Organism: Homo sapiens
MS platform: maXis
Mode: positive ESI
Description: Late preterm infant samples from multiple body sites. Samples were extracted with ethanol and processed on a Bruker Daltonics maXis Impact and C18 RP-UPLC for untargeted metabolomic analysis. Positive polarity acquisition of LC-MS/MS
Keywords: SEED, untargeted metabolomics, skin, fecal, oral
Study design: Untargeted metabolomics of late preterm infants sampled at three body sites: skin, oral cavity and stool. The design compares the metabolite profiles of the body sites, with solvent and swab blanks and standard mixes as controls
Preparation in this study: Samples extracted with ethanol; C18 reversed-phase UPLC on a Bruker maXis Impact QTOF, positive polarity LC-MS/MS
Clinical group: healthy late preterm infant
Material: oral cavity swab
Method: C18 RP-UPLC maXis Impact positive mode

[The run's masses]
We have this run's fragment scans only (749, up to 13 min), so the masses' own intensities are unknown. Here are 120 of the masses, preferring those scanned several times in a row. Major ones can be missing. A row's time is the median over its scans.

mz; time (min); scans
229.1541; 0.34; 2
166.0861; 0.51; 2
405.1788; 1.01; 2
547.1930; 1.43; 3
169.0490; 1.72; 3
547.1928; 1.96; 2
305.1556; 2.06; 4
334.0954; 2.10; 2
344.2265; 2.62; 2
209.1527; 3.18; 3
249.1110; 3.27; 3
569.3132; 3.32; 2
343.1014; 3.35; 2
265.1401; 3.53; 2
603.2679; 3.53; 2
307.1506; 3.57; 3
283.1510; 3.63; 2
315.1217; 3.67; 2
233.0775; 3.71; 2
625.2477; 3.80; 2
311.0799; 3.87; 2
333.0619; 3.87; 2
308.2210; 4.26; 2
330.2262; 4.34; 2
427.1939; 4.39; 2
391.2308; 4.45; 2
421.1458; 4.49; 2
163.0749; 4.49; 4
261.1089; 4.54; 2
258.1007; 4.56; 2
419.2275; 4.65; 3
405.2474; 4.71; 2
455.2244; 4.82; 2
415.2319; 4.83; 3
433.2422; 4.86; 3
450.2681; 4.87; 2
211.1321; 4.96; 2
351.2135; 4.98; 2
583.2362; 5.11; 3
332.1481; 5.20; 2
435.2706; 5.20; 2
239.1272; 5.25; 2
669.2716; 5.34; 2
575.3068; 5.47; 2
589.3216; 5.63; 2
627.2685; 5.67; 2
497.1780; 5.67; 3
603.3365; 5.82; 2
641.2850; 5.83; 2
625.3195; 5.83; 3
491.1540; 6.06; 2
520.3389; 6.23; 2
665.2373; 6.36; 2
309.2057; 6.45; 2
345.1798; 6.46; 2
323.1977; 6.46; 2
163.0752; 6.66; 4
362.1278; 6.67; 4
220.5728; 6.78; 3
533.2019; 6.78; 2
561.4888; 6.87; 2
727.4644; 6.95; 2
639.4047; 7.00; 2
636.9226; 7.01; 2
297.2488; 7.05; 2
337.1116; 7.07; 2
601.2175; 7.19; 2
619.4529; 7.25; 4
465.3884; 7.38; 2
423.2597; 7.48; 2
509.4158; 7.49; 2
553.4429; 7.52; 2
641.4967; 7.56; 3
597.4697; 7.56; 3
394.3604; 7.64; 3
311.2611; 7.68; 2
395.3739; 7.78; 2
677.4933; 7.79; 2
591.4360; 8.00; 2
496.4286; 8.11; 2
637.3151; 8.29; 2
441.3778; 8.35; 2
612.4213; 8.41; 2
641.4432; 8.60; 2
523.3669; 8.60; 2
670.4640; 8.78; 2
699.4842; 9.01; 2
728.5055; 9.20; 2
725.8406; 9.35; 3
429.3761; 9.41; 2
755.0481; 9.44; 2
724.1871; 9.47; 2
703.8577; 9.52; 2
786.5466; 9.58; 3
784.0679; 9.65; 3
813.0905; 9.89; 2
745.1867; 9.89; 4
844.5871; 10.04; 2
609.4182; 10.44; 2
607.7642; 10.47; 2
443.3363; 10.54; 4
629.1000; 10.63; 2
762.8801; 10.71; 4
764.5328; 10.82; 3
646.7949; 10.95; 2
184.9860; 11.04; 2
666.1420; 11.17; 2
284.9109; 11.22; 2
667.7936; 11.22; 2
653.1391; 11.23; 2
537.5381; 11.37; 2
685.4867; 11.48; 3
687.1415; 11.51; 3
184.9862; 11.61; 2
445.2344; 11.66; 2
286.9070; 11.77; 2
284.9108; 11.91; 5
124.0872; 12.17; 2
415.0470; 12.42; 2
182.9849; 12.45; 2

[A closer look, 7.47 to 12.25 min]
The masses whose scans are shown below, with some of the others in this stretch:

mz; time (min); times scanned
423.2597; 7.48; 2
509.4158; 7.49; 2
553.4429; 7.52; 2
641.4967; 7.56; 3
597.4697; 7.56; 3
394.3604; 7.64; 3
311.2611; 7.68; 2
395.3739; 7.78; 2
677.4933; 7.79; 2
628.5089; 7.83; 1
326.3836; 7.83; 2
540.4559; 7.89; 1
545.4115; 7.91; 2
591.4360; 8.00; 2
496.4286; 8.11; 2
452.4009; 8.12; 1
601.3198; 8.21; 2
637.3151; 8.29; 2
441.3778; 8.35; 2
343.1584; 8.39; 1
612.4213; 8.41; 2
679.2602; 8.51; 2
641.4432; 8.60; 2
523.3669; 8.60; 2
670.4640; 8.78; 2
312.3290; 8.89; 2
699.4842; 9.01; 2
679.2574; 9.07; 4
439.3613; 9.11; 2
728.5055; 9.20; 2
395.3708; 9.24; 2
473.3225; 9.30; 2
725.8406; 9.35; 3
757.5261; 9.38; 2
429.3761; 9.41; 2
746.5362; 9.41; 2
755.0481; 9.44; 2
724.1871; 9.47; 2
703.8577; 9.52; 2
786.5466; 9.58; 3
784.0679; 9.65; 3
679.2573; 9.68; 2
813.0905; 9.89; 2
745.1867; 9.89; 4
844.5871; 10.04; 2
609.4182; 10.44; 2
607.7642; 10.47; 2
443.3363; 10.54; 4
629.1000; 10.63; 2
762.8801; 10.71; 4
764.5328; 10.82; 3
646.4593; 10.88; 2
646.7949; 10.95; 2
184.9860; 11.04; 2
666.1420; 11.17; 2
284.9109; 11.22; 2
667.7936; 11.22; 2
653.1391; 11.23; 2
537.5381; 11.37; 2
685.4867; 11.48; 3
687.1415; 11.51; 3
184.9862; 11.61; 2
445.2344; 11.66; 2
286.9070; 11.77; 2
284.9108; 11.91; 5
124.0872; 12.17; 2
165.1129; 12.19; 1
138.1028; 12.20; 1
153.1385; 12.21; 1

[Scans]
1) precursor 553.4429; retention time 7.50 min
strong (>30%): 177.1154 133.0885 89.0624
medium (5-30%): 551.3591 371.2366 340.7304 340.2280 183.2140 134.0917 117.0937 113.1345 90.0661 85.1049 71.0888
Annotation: Tentative composition C28H61N2O8+. Another ion of the same compound would help confirm this.
Fragment ions: 371.2366: C15H35N2O8+

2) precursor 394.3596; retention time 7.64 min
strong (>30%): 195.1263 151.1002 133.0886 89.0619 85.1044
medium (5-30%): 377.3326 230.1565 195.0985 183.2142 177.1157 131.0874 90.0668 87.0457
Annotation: Neutral losses: NH3 to 377.3326. Small ions: 87.0457 C4H7O2+. Formula: undetermined. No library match.

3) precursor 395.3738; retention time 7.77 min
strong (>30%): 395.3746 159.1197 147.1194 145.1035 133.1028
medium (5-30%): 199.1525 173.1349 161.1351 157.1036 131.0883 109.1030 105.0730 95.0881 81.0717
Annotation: Formula: undetermined. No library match.

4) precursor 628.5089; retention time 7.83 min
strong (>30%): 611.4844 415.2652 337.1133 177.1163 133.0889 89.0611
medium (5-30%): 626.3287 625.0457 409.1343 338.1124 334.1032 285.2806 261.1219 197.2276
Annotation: Neutral losses: NH3 to 611.4844. Small ions: 89.0611 C4H9O2+. Often a marker: 89.0611 (polyethylene glycol unit); isomers are possible. Formula: undetermined. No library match.

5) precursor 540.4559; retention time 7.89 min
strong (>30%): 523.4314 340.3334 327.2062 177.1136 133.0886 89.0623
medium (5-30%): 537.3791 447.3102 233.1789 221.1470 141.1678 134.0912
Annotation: Tentative composition C32H62NO5+. A better scan would help confirm this.

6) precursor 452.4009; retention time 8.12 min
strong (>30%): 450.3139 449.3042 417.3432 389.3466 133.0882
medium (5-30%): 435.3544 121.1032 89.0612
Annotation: Tentative composition C24H54NO6+. A better scan would help confirm this.

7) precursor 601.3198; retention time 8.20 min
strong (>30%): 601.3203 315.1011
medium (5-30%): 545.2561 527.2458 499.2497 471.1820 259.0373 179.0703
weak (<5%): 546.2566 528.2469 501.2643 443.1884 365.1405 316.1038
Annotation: Neutral losses: C4H8 to 545.2561. Candidate ion formulas, none certain: C37H45O7+, score 0.17. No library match.

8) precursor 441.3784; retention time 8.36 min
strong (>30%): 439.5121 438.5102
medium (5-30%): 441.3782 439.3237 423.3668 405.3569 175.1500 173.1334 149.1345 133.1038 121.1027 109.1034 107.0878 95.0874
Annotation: Tentative composition C30H49O2+. A better scan would help confirm this. Much of the strong signal is not assigned to this ion.

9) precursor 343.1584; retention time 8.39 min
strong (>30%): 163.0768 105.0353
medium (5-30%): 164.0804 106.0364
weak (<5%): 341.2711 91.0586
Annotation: The ion is C20H23O5+. A better scan would help confirm this. Much of the strong signal is not assigned to this ion.

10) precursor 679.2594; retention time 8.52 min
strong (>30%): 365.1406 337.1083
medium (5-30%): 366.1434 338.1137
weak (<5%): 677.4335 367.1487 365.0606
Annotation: Candidate ion formulas, none certain: C33H43O15+, score 0.36; C31H44NaO15+, score 0.09. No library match.

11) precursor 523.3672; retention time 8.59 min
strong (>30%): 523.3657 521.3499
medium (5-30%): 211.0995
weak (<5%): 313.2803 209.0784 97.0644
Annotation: Tentative composition C28H52NaO7+.

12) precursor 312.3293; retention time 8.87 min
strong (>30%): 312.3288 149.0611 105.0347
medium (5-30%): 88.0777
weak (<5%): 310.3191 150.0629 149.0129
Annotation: The ion is C20H42NO+. A better scan would help confirm this.

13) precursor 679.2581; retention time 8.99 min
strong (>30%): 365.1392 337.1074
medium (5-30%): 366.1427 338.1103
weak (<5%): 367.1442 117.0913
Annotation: Candidate ion formulas, none certain: C33H43O15+, score 0.43; C40H39O10+, score 0.19; C31H44NaO15+, score 0.17. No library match.

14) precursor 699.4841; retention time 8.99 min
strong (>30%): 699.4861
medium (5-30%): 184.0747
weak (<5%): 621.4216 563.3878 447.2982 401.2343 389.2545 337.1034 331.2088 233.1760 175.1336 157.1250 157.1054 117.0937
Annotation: A weak lead: PC 30:4, C38H68NO8P, [M+H]+. The selected precursor is its M+1 isotope peak.

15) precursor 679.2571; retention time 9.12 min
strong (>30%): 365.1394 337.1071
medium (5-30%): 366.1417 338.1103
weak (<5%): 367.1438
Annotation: Candidate ion formulas, none certain: C33H43O15+, score 0.28; C31H44NaO15+, score 0.10. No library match.

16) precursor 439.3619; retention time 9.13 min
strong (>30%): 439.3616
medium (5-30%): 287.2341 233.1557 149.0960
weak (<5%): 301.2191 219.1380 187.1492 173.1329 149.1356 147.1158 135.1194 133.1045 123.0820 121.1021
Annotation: Tentative composition C30H47O2+.
Fragment ions: 121.1021: C9H13+ | 123.0820: C8H11O+ | 147.1158: C11H15+ | 149.0960: C10H13O+ | 173.1329: C13H17+ | 187.1492: C14H19+ | 219.1380: C14H19O2+ | 233.1557: C15H21O2+ | 287.2341: C20H31O+ | 301.2191: C20H29O2+

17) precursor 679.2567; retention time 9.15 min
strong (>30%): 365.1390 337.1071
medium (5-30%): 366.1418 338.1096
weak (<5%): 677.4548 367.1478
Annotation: Candidate ion formulas, none certain: C33H43O15+, score 0.26. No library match.

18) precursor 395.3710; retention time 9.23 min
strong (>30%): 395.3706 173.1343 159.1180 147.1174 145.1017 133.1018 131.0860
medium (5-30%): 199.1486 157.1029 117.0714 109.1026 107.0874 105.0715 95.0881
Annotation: Tentative composition C29H47+. Class: Steroids and steroid derivatives.
Fragment ions: 105.0715: C8H9+ | 109.1026: C8H13+ | 117.0714: C9H9+ | 131.0860: C10H11+ | 133.1018: C10H13+ | 145.1017: C11H13+ | 147.1174: C11H15+ | 159.1180: C12H15+ | 199.1486: C15H19+ | 395.3706: precursor
Candidates, with the chance of each: Ikshusterol, CCC(CCC(C)C1CCC2C3C(O)C=C4CC(O)CCC4(C)C3CCC12C)C(C)C as [M+H-2H2O]+ (0.19) | Stigmast-4-ene-3,6-diol, CCC(CCC(C)C1CCC2C3CC(O)C4=CC(O)CCC4(C)C3CCC12C)C(C)C as [M+H-2H2O]+ (0.04) | CCC(CCC(C)C1CCC2C3C=CC4=CC=CCC4(C)C3CCC12C)C(C)C as [M+H]+ (0.04) | not listed (0.73)

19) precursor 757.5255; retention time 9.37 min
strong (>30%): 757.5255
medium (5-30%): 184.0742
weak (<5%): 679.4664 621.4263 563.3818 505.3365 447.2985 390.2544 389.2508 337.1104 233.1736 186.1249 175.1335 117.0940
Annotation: Tentative composition C42H75N2NaO6P+. Another ion of the same compound would help confirm this.
Fragment ions: 186.1249: C11H17NNa+ | 757.5255: precursor

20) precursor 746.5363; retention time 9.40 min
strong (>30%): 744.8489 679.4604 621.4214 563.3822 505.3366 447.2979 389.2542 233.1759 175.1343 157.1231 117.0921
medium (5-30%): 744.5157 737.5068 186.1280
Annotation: Formula: undetermined. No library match.

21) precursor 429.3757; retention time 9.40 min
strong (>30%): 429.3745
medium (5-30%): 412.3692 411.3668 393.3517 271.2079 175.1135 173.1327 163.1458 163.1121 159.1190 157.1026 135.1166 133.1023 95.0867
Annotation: The ion is C29H49O2+. Class: Steroids and steroid derivatives.
Fragment ions: 95.0867: C7H11+ | 133.1023: C10H13+ | 135.1166: C10H15+ | 157.1026: C12H13+ | 163.1121: C11H15O+ | 173.1327: C13H17+ | 175.1135: C12H15O+ | 271.2079: C19H27O+ | 393.3517: C29H45+ loss of 2 H2O | 429.3745: precursor

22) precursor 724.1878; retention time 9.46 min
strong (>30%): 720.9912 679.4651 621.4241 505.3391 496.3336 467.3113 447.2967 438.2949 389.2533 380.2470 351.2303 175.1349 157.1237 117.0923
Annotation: Small ions: 157.1237 C9H17O2+. Formula: undetermined. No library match.

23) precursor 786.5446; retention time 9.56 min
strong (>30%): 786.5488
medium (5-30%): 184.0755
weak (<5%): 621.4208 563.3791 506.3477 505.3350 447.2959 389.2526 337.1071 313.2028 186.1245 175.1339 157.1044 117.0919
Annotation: Tentative composition C44H78NNaO7P+. Another ion of the same compound would help confirm this.
Fragment ions: 117.0919: C6H13O2+ | 175.1339: C9H19O3+ | 184.0755: C12H10NO+ | 186.1245: C11H17NNa+ | 447.2959: C25H45NaO3P+

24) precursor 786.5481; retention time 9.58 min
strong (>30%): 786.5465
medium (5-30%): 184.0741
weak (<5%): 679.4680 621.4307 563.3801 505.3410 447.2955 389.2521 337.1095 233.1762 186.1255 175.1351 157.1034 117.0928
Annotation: Tentative composition C44H78NNaO7P+. Another ion of the same compound would help confirm this.
Fragment ions: 233.1762: C12H25O4+ | 447.2955: C25H45NaO3P+ | 786.5465: precursor

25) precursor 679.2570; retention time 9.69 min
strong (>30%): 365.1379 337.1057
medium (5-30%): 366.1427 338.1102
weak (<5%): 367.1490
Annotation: Candidate ion formulas, none certain: C33H43O15+, score 0.27. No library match.

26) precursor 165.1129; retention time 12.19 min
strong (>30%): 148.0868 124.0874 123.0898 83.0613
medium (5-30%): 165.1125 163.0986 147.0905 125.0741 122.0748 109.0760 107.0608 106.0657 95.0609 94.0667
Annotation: Tentative composition C8H13N4+.
Fragment ions: 83.0613: C4H7N2+ loss of C4H6N2 | 94.0667: C6H8N+ loss of C2H5N3 | 95.0609: C5H7N2+ loss of C3H6N2 | 106.0657: C7H8N+ loss of CH5N3 | 107.0608: C6H7N2+ loss of C2H6N2 | 109.0760: C6H9N2+ loss of C2H4N2 | 123.0898: C7H11N2+ loss of CH2N2 | 124.0874: C6H10N3+ loss of C2H3N | 148.0868: C8H10N3+ loss of NH3 | 165.1125: precursor

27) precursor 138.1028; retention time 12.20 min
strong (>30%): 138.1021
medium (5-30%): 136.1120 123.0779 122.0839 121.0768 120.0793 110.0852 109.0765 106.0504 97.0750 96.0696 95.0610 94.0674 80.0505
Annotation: The ion is C7H12N3+.
Fragment ions: 80.0505: C5H6N+ loss of C2H6N2 | 95.0610: C5H7N2+ loss of C2H5N | 97.0750: C5H9N2+ loss of C2H3N | 109.0765: C6H9N2+ loss of CH3N | 121.0768: C7H9N2+ loss of NH3 | 138.1021: precursor

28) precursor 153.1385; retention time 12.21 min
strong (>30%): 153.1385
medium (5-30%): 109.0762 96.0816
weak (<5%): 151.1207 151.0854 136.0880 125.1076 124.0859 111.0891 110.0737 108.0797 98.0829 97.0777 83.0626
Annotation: The ion is C9H17N2+. Class: Azepanes.
Fragment ions: 96.0816: C6H10N+ loss of C3H7N | 97.0777: C5H9N2+ loss of C4H8 | 108.0797: C7H10N+ loss of C2H7N | 109.0762: C6H9N2+ loss of C3H8 | 125.1076: C7H13N2+ loss of C2H4 | 153.1385: precursor

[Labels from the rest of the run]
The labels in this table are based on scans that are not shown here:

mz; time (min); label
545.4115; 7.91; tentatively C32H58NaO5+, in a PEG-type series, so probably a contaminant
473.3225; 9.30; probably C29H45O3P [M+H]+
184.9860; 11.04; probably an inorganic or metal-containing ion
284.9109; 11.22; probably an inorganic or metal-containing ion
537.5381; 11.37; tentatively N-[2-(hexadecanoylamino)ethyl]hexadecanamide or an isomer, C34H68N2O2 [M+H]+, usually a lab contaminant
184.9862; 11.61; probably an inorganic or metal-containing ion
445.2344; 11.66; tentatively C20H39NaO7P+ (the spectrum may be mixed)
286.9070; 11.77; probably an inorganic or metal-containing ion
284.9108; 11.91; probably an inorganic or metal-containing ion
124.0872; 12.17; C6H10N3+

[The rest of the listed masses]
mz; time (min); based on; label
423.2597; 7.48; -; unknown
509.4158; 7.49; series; likely a PEG-type polymer or detergent, in a series 44.026 Da apart in neutral mass
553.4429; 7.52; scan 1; tentatively C28H61N2O8+
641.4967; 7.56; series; likely a PEG-type polymer or detergent, in a series 44.026 Da apart in neutral mass
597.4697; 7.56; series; likely a PEG-type polymer or detergent, in a series 44.026 Da apart in neutral mass
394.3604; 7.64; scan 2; unknown
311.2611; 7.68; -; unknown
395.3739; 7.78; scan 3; unknown
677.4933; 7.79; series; likely a PEG-type polymer or detergent, in a series 44.026 Da apart in neutral mass
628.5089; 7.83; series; likely a PEG-type polymer or detergent, in a series 44.026 Da apart in neutral mass
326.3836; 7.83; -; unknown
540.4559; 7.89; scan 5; tentatively C32H62NO5+, in a PEG-type series, so probably a contaminant
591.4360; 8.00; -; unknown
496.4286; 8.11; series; likely a PEG-type polymer or detergent, in a series 44.026 Da apart in neutral mass
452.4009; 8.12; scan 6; tentatively C24H54NO6+, in a PEG-type series, so probably a contaminant
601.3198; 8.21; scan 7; unknown
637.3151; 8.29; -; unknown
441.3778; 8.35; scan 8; tentatively C30H49O2+ (the spectrum may be mixed)
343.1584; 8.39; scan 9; probably C20H23O5+ (the spectrum may be mixed)
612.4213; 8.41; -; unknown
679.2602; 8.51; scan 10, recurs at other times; unknown (perhaps background, or a peak's tail)
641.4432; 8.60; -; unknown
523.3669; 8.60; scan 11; tentatively C28H52NaO7+
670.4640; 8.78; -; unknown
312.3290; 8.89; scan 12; probably C20H42NO+
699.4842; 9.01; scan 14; perhaps an isotope peak of C38H69NO8P+
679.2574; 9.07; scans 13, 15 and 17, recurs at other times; unknown (perhaps background, or a peak's tail)
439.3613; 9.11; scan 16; tentatively C30H47O2+
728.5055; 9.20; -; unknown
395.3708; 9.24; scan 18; tentatively C29H47+
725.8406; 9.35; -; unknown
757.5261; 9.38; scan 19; tentatively C42H75N2NaO6P+
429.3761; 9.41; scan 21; C29H49O2+
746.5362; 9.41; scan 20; unknown
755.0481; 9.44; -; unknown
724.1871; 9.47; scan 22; unknown
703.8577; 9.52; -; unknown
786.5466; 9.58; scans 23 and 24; tentatively C44H78NNaO7P+
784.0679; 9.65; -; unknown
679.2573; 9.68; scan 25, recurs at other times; unknown (perhaps background, or a peak's tail)
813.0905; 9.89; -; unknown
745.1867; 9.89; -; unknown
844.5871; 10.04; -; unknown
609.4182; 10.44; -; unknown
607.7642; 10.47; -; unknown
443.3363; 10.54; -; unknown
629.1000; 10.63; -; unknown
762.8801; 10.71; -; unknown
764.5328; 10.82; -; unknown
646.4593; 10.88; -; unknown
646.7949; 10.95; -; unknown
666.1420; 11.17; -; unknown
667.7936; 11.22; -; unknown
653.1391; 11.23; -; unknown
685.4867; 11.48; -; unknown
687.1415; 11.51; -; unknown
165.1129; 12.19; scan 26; tentatively C8H13N4+
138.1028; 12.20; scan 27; C7H12N3+
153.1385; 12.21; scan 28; C9H17N2+